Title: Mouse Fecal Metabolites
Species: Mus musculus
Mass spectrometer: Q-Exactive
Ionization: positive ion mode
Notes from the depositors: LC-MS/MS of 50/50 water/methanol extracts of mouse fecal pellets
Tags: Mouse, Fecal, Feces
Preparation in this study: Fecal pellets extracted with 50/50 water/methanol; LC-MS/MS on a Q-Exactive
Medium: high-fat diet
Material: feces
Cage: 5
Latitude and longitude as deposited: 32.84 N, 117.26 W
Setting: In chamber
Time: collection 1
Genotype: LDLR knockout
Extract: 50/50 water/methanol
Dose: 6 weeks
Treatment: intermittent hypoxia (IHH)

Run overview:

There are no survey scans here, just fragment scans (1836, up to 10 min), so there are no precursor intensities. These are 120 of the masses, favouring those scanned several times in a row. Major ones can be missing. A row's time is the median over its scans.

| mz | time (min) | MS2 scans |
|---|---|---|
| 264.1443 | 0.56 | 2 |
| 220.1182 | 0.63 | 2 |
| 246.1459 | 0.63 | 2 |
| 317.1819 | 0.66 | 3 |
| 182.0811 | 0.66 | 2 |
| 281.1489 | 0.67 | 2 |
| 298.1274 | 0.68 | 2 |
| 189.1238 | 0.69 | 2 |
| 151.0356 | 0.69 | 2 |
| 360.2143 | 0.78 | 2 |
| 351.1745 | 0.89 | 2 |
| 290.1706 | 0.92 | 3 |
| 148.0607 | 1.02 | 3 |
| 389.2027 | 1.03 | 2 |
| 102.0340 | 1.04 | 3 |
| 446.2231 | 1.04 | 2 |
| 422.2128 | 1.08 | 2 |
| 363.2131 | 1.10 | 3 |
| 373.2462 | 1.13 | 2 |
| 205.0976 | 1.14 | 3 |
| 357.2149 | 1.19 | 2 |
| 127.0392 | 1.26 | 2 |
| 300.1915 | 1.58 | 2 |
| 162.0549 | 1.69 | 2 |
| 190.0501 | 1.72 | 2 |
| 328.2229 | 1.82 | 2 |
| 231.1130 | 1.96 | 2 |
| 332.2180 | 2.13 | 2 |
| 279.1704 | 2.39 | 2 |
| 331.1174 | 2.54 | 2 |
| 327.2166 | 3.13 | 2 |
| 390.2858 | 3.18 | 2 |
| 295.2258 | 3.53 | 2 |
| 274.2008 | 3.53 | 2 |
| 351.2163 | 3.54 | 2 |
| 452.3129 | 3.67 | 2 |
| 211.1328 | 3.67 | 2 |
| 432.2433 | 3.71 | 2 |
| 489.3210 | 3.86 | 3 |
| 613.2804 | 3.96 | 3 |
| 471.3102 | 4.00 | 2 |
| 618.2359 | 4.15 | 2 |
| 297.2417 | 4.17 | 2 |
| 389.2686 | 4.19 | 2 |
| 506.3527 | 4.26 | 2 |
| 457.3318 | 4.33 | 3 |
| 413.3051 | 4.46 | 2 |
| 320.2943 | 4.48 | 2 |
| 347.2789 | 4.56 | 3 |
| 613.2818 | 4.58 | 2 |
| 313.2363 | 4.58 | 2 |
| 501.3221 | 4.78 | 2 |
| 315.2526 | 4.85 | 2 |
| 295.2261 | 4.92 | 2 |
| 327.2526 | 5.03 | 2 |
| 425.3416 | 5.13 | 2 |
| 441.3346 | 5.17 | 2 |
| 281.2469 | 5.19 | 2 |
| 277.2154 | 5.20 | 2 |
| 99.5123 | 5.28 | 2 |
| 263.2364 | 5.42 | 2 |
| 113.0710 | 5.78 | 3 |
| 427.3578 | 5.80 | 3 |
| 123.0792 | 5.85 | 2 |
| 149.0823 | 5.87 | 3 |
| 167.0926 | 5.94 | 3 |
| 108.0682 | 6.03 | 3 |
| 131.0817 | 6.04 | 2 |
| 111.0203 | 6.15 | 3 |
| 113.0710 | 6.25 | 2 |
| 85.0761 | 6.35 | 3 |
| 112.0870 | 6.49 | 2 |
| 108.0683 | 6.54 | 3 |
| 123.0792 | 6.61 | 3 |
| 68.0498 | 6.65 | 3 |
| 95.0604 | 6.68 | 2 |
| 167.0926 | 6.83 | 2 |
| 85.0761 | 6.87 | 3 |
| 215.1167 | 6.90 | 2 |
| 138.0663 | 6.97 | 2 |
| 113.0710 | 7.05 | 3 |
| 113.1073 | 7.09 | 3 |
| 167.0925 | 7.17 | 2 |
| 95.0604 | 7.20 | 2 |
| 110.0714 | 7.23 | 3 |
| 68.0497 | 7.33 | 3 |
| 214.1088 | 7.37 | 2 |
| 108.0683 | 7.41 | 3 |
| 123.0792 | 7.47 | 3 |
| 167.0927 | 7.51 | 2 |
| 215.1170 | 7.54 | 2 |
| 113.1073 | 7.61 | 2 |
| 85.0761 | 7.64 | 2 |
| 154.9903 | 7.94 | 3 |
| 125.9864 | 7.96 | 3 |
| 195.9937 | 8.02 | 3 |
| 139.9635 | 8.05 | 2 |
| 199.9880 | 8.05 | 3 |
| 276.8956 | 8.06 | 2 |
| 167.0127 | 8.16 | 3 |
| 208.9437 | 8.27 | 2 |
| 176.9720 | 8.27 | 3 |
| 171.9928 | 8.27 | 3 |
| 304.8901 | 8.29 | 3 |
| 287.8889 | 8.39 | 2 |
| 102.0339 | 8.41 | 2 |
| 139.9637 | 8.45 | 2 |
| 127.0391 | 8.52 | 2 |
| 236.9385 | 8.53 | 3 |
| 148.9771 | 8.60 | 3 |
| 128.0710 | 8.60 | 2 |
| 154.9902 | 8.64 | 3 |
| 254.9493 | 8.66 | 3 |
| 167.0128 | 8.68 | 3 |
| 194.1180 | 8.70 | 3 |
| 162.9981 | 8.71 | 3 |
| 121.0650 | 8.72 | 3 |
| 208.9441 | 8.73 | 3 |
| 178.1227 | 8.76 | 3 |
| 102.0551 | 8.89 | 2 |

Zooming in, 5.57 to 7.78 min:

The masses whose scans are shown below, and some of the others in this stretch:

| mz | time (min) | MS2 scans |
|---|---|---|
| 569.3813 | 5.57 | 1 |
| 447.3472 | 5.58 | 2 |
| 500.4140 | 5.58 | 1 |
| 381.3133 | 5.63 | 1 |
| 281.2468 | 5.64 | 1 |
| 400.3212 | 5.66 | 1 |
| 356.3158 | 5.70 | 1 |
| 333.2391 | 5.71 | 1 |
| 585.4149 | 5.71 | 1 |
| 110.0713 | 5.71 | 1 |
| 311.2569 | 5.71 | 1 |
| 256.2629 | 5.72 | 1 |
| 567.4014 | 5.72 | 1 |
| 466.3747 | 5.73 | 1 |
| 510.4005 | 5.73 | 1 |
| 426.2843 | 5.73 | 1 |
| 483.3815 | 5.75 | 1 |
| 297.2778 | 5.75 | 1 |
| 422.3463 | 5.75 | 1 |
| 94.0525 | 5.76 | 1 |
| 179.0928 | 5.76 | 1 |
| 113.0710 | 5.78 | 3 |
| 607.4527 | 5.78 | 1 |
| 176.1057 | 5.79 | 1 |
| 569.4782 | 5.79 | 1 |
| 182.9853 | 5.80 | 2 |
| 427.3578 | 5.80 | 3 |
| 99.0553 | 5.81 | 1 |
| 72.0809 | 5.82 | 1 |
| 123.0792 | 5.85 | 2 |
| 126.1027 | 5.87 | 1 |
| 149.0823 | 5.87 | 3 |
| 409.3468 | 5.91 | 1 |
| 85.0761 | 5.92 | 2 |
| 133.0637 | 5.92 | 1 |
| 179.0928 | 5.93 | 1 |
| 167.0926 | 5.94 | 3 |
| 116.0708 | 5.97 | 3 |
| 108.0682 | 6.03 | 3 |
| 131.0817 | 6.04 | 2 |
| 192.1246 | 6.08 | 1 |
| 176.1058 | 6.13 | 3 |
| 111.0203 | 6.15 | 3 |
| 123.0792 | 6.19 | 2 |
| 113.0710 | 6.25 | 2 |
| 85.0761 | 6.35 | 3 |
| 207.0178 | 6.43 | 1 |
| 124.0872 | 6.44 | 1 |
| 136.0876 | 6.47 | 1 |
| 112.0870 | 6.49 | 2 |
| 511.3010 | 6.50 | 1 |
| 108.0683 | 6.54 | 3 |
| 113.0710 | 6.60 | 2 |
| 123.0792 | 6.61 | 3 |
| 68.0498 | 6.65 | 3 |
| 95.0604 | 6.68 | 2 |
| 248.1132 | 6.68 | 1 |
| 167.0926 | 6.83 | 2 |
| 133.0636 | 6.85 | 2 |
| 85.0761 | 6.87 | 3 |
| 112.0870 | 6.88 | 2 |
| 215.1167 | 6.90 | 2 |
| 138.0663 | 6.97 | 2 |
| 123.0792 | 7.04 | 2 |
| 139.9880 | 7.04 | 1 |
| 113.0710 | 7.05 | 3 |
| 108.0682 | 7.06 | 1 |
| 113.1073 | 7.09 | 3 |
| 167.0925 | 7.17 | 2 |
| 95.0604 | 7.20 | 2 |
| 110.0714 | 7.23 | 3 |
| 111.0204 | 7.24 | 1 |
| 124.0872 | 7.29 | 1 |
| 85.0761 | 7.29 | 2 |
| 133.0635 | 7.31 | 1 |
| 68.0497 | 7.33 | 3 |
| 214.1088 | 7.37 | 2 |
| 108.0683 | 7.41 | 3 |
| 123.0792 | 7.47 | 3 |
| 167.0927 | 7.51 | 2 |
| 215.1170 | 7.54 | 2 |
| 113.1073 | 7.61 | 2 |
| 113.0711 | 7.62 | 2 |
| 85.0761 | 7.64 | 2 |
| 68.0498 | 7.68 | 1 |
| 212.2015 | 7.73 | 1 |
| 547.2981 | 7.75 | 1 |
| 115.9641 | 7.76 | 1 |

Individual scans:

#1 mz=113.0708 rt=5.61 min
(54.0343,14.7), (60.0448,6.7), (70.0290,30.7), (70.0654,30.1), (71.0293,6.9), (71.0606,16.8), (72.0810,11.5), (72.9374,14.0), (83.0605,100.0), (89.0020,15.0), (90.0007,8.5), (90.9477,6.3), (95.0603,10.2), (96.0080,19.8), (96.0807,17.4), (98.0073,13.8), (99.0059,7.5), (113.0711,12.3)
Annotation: Peaks explained: 83.0605 C4H7N2+, 70.0290 C3H4NO+. Likely formula C5H8N2O ([M+H]+, ion C5H9N2O+).

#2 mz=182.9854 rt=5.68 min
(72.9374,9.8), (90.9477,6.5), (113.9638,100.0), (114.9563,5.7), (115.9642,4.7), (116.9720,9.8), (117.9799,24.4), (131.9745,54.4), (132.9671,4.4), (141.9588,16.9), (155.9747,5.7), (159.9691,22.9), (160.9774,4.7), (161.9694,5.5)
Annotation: Likely inorganic or metal-containing ion.

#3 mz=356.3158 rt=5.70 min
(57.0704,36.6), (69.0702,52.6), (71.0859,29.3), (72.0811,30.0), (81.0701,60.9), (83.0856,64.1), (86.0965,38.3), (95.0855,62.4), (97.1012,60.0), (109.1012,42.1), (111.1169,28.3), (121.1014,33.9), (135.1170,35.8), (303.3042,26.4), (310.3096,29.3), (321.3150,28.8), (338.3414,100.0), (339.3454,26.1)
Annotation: Peaks explained: 95.0855 C7H11+, 83.0856 C6H11+. Likely formula C21H41NO3 ([M+H]+, ion C21H42NO3+).

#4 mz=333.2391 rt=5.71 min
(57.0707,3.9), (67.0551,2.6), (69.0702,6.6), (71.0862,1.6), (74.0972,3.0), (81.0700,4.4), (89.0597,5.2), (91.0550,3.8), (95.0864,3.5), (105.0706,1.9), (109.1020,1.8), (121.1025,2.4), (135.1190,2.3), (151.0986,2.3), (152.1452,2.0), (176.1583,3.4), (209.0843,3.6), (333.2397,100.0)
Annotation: Fragment formulas: 95.0864 C7H11+, 91.0550 C7H7+, 81.0700 C6H9+, 69.0702 C5H9+, 67.0551 C5H7+, 57.0707 C4H9+. Likely formula C19H34O3 ([M+Na]+, ion C19H34NaO3+).

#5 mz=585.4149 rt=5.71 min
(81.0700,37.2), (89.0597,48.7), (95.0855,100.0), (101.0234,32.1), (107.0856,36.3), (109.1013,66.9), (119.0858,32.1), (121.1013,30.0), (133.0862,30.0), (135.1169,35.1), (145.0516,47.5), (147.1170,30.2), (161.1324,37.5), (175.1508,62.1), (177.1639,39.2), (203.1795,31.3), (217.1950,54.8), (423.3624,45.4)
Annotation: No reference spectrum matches. No confident formula. Neutral losses: C6H10O5 to 423.3624. Small ions: 161.1324 C12H17+, 109.1013 C8H13+, 95.0855 C7H11+, 89.0597 C4H9O2+, 81.0700 C6H9+.

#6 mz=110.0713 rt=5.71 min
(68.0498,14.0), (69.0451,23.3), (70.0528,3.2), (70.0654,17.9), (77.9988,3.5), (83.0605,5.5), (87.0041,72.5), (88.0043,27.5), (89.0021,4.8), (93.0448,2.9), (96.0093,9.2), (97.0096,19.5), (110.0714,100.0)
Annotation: Ion formula C5H8N3+; adduct and structure open. This scan alone may not settle the call.

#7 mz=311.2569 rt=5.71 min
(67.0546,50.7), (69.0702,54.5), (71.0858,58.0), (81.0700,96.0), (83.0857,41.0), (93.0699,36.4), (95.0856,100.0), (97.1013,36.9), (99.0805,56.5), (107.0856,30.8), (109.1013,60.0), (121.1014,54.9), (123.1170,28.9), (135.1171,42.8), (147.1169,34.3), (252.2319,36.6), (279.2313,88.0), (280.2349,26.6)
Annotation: Comes out with scan 4, and the two masses fit one molecule, C19H34O3, as [M+Na]+ there and [M+H]+ here. The ion is then C19H35O3+.

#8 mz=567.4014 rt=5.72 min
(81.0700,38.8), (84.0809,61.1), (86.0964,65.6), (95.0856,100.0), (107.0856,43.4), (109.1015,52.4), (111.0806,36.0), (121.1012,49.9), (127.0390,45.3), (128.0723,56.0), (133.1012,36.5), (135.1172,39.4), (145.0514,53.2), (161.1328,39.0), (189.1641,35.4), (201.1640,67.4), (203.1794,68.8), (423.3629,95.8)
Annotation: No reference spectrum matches. Tentative formulas, best first: C31H55N2O7+ 0.18. Small ions: 109.1015 C8H13+, 107.0856 C8H11+, 95.0856 C7H11+, 86.0964 C5H12N+, 84.0809 C5H10N+.

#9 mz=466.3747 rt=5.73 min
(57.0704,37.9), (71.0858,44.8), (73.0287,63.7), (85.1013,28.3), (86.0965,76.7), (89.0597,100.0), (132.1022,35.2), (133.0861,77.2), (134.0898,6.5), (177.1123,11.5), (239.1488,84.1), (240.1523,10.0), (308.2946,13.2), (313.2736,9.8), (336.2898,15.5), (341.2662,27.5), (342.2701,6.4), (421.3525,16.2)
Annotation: Assigned product ions: 239.1488 C10H23O6+, 73.0287 C3H5O2+. Ion formula probably C24H52NO7+.

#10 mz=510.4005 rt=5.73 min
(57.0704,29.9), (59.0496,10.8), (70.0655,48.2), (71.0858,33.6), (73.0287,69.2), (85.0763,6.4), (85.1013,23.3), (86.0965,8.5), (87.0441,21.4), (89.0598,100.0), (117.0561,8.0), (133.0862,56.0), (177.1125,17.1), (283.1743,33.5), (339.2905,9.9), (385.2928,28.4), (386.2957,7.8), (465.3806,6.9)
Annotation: Peaks explained: 133.0862 C6H13O3+, 89.0598 C4H9O2+, 73.0287 C3H5O2+. Ion formula probably C26H56NO8+.

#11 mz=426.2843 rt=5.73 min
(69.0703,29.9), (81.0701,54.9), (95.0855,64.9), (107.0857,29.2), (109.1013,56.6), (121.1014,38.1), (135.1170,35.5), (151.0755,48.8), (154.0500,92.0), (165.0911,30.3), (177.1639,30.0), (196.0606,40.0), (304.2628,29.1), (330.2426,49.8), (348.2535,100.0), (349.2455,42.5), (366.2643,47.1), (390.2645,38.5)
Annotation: Ion formula C23H40NO6+; adduct and structure open. This scan alone may not settle the call.

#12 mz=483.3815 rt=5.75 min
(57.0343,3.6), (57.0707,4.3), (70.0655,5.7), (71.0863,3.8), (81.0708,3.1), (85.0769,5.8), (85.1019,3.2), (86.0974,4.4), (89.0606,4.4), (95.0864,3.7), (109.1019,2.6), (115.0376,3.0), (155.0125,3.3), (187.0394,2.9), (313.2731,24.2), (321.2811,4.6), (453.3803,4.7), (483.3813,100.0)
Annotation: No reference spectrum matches. Tentative formulas, best first: C27H51N2O5+ 0.18. Small ions: 89.0606 C4H9O2+, 86.0974 C5H12N+, 85.0769 C4H9N2+, 70.0655 C4H8N+, 57.0707 C4H9+.

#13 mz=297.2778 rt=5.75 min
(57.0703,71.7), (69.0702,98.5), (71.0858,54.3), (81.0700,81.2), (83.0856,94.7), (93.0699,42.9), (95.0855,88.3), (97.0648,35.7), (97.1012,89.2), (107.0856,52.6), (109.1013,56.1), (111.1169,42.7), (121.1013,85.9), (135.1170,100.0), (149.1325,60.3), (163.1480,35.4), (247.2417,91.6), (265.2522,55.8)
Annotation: Assigned ions: 247.2417 C18H31+, 135.1170 C10H15+, 83.0856 C6H11+, 69.0702 C5H9+. Tentatively the lipid FA 18:1 methyl ester (C19H36O2, [M+H]+).

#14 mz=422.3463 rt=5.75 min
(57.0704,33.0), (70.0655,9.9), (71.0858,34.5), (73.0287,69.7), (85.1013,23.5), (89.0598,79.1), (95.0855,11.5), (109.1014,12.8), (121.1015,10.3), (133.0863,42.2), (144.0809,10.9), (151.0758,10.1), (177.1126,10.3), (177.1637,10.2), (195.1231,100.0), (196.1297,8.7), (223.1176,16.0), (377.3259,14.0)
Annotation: Peaks explained: 195.1231 C8H19O5+, 73.0287 C3H5O2+. Likely formula C22H44O6 ([M+NH4]+, ion C22H48NO6+). Class: Carboxylic acids and derivatives.
Ranked candidates for C22H44O6 [M+NH4]+: CCCCCCCCCCCCCOCCOCCOCCOCCOC=O (in silico), p=20% | none of these, p=80%

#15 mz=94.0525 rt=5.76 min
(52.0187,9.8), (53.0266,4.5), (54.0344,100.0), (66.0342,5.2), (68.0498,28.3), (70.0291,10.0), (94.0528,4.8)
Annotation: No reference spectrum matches. No confident formula. Small ions: 66.0342 C4H4N+, 54.0344 C3H4N+, 52.0187 C3H2N+.

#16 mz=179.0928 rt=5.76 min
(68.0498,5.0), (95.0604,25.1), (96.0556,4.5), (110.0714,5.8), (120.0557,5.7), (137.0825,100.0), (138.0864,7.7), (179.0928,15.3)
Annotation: Likely formula C8H10N4O ([M+H]+, ion C8H11N4O+).

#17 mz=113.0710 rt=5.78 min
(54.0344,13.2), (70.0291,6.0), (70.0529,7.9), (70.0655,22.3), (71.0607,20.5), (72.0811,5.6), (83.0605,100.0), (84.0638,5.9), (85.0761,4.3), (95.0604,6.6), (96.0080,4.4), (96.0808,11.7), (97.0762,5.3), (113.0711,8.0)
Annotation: Fragment formulas: 83.0605 C4H7N2+, 71.0607 C3H7N2+, 70.0655 C4H8N+, 54.0344 C3H4N+. Likely formula C5H8N2O ([M+H]+, ion C5H9N2O+).

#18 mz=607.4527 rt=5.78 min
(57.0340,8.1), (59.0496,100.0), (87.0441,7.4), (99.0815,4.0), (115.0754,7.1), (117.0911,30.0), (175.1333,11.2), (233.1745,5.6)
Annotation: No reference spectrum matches. No confident formula. Small ions: 87.0441 C4H7O2+, 59.0496 C3H7O+, 57.0340 C3H5O+.

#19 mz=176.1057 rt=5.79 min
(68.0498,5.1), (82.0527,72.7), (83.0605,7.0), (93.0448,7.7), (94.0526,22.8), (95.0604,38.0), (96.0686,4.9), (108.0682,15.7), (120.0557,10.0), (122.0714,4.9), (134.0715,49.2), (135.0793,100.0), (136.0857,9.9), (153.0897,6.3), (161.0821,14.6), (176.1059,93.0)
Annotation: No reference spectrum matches. No confident formula. Small ions: 68.0498 C4H6N+.

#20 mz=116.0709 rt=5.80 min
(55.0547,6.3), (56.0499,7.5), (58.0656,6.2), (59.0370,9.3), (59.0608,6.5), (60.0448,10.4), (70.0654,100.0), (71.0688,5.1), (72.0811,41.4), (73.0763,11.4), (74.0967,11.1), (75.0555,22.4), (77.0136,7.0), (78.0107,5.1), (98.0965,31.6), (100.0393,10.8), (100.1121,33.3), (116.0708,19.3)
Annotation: Assigned ions: 100.0393 C4H6NO2+, 72.0811 C4H10N+, 70.0654 C4H8N+, 60.0448 C2H6NO+, 56.0499 C3H6N+, 55.0547 C4H7+. [M+H]+ of C5H9NO2, probably Proline, O=C(O)C1CCCN1.
Ranked candidates for C5H9NO2 [M+H]+: Proline, O=C(O)C1CCCN1, p=71% | 2-(prop-1-enylamino)acetic acid, CC=CNCC(=O)O, p=5% | none of these, p=24%

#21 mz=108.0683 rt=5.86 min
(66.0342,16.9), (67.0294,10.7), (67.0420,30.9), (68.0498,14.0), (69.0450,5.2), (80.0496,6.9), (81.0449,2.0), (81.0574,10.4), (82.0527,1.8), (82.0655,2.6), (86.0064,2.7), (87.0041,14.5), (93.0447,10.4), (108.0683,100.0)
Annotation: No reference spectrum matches. No confident formula. Neutral losses: HCN to 81.0574. Small ions: 80.0496 C5H6N+, 69.0450 C3H5N2+, 68.0498 C4H6N+, 67.0294 C3H3N2+, 66.0342 C4H4N+.

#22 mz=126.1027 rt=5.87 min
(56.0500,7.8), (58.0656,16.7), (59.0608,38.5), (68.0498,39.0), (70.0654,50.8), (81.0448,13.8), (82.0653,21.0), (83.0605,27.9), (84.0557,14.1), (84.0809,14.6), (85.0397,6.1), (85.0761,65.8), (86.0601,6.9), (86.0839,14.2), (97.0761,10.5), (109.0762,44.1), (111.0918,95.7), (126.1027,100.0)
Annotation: Fragment formulas: 109.0762 C6H9N2+, 85.0761 C4H9N2+, 83.0605 C4H7N2+, 70.0654 C4H8N+, 68.0498 C4H6N+, 59.0608 C2H7N2+. Ion formula C6H12N3+; adduct and structure open.

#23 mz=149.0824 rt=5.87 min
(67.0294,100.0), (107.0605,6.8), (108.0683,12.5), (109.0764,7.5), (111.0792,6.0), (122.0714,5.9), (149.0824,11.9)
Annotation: Assigned product ions: 122.0714 C6H8N3+, 109.0764 C6H9N2+, 107.0605 C6H7N2+, 67.0294 C3H3N2+. Likely formula C7H8N4 ([M+H]+, ion C7H9N4+).
Ranked candidates for C7H8N4 [M+H]+: (2,6-dimethylpyrimidin-4-yl)cyanamide, Cc1cc(NC#N)nc(C)n1, p=22% | (4,6-Dimethylpyrimidin-2-yl)cyanamide, Cc1cc(C)nc(NC#N)n1, p=14% | 5,7-dimethyl-[1,2,4]triazolo[1,5-a]pyrimidine, Cc1cc(C)n2ncnc2n1, p=10% | none of these, p=54%

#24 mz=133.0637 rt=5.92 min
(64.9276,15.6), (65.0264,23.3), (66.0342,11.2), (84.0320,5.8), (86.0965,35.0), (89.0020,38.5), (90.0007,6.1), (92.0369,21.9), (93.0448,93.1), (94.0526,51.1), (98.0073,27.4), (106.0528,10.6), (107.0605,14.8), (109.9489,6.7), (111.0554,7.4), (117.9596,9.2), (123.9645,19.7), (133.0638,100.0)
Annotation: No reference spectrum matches. No confident formula. Neutral losses: HCN to 106.0528. Small ions: 86.0965 C5H12N+, 66.0342 C4H4N+.

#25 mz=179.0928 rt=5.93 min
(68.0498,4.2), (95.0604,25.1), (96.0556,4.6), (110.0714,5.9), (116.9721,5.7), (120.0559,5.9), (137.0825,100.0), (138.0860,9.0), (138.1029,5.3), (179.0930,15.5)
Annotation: Peaks explained: 137.0825 C6H9N4+, 95.0604 C5H7N2+. Likely formula C8H10N4O ([M+H]+, ion C8H11N4O+).

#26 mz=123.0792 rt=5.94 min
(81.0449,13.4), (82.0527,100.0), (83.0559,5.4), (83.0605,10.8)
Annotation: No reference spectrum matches. No confident formula. Small ions: 83.0605 C4H7N2+, 81.0449 C4H5N2+.

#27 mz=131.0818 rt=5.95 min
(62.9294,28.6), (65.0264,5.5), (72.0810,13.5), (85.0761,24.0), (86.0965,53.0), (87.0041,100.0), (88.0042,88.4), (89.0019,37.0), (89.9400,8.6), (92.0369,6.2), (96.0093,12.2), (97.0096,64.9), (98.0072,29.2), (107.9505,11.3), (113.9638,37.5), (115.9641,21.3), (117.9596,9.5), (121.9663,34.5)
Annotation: Ion formula C5H11N2O2+; adduct and structure open. This scan alone may not settle the call. Much of the strong signal is not assigned to this ion.

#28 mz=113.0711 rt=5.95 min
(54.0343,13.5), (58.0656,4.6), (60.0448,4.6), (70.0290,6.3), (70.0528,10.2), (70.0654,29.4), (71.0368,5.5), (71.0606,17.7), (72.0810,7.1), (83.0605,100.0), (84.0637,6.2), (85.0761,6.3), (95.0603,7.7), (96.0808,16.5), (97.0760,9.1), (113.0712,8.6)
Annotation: Assigned product ions: 83.0605 C4H7N2+, 71.0606 C3H7N2+, 70.0654 C4H8N+. Likely formula C5H8N2O ([M+H]+, ion C5H9N2O+).

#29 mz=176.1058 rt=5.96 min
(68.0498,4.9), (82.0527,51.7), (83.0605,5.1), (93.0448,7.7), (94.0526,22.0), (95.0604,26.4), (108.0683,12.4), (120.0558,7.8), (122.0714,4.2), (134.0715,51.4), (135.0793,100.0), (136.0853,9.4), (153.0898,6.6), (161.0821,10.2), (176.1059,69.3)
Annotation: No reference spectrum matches. No confident formula.

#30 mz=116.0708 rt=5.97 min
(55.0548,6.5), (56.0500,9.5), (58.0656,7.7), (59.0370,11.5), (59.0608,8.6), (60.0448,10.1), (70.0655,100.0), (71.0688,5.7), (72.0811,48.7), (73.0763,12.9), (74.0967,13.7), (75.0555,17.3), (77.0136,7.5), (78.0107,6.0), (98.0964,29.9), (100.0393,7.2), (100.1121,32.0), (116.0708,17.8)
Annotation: Assigned product ions: 72.0811 C4H10N+, 70.0655 C4H8N+. [M+H]+ of C5H9NO2, probably Proline, O=C(O)C1CCCN1.
Ranked candidates for C5H9NO2 [M+H]+: Proline, O=C(O)C1CCCN1, p=71% | 2-(prop-1-enylamino)acetic acid, CC=CNCC(=O)O, p=5% | none of these, p=24%

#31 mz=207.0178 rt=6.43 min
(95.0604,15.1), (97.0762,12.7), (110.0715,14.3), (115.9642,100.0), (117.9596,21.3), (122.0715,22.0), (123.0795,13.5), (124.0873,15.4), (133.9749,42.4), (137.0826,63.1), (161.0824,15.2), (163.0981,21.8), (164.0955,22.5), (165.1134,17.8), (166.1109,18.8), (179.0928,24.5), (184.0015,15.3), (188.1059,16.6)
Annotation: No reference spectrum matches. No confident formula. Small ions: 95.0604 C5H7N2+.

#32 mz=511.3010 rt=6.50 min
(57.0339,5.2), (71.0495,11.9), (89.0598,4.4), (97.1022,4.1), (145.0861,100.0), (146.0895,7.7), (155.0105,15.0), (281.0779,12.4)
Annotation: Fragments: 155.0105 C3H8O5P+, 145.0861 C7H13O3+. Ion formula probably C24H48O9P+.

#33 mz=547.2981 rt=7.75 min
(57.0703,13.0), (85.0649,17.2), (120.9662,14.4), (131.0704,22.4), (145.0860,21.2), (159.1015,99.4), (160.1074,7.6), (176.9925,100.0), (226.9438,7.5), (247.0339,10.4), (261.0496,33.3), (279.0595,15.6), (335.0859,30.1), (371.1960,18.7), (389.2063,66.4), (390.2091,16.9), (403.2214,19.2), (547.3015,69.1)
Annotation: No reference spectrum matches. No confident formula. Small ions: 57.0703 C4H9+.

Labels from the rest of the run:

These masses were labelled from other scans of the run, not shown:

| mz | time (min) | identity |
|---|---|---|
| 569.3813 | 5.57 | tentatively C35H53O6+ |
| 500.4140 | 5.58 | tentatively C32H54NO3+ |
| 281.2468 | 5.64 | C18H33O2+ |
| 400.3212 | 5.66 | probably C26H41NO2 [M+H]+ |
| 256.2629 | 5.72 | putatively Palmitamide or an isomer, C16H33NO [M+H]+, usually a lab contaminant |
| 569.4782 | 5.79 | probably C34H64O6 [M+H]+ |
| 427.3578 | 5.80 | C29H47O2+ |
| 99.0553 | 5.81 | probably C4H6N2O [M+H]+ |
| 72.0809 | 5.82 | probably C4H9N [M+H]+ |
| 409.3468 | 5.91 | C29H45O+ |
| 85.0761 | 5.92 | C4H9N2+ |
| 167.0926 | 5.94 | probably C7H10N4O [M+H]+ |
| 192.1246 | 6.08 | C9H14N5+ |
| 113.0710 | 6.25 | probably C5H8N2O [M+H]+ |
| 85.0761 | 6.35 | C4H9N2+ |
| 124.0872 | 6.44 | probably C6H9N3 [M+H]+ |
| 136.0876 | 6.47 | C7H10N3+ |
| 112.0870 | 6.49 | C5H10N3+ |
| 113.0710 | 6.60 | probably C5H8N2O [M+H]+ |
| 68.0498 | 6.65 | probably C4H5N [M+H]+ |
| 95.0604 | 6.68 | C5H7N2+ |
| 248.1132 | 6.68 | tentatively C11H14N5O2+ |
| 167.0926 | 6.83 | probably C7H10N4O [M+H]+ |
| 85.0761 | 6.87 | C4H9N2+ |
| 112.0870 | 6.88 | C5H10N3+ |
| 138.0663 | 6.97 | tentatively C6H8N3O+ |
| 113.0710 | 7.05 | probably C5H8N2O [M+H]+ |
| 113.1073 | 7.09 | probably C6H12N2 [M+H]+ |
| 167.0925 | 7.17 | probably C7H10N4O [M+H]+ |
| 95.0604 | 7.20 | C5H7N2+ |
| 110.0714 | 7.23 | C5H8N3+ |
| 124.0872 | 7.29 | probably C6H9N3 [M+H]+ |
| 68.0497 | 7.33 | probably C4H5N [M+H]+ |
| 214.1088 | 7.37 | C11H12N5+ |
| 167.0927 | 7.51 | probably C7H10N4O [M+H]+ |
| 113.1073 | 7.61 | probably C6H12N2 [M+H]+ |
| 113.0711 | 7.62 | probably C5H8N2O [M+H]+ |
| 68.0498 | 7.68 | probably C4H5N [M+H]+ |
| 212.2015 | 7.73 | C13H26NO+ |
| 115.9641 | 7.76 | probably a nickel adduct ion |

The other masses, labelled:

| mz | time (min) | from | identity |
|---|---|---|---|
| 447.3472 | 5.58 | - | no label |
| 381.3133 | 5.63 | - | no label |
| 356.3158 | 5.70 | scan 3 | probably C21H41NO3 [M+H]+ |
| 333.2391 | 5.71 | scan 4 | probably C19H34O3 [M+Na]+ |
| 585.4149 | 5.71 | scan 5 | no label |
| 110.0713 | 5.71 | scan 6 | probably C5H8N3+ |
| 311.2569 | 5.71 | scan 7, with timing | probably [M+H]+ of the molecule that gives 333.2391 (C19H34O3) |
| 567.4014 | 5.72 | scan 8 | no label |
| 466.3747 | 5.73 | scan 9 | tentatively C24H52NO7+ |
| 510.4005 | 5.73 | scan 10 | tentatively C26H56NO8+ |
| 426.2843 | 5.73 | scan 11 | probably C23H40NO6+ |
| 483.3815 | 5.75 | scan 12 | no label |
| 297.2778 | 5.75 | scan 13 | tentatively FA 18:1 methyl ester, C19H36O2 [M+H]+ |
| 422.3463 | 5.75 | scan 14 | probably C22H44O6 [M+NH4]+ |
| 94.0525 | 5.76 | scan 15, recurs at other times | no label (perhaps background, or a peak's tail) |
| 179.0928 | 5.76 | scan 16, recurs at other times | probably C8H10N4O [M+H]+ (perhaps background, or a peak's tail) |
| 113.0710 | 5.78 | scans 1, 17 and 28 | probably C5H8N2O [M+H]+ |
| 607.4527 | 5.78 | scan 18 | no label |
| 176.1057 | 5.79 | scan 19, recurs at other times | no label (perhaps background, or a peak's tail) |
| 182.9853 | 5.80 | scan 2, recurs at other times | probably an inorganic or metal-containing ion (perhaps background, or a peak's tail) |
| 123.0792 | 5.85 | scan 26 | no label |
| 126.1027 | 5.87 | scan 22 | C6H12N3+ |
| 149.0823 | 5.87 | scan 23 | probably C7H8N4 [M+H]+ |
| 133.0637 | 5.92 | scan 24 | no label |
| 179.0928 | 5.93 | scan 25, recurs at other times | probably C8H10N4O [M+H]+ (perhaps background, or a peak's tail) |
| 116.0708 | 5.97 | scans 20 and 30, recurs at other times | likely Proline, C5H9NO2 [M+H]+ (perhaps background, or a peak's tail) |
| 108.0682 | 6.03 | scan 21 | no label |
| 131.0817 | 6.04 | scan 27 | probably C5H11N2O2+ (the spectrum may be mixed) |
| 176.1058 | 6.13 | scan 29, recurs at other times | no label (perhaps background, or a peak's tail) |
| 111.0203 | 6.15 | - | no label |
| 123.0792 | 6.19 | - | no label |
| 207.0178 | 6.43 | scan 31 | no label |
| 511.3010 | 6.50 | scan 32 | tentatively C24H48O9P+ |
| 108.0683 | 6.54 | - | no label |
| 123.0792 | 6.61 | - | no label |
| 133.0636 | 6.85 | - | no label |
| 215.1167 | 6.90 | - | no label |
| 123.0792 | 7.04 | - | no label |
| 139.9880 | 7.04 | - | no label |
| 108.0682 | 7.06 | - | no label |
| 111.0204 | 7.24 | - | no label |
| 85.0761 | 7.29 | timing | probably [M+NH4]+ of the molecule that gives 68.0497 (C4H5N) |
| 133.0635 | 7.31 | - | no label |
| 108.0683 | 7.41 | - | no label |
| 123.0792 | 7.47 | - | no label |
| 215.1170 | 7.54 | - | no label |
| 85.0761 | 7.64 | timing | probably [M+NH4]+ of the molecule that gives 68.0498 (C4H5N) |
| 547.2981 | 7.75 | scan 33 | no label |

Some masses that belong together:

- At 5.71 min, 2 masses probably come from one molecule, C19H34O3: 333.2391 [M+Na]+ and 311.2569 [M+H]+.
- At 7.33 min, 2 masses probably come from one molecule, C4H5N: 68.0497 [M+H]+ and 85.0761 [M+NH4]+.
- At 7.68 min, 2 masses probably come from one molecule, C4H5N: 68.0498 [M+H]+ and 85.0761 [M+NH4]+.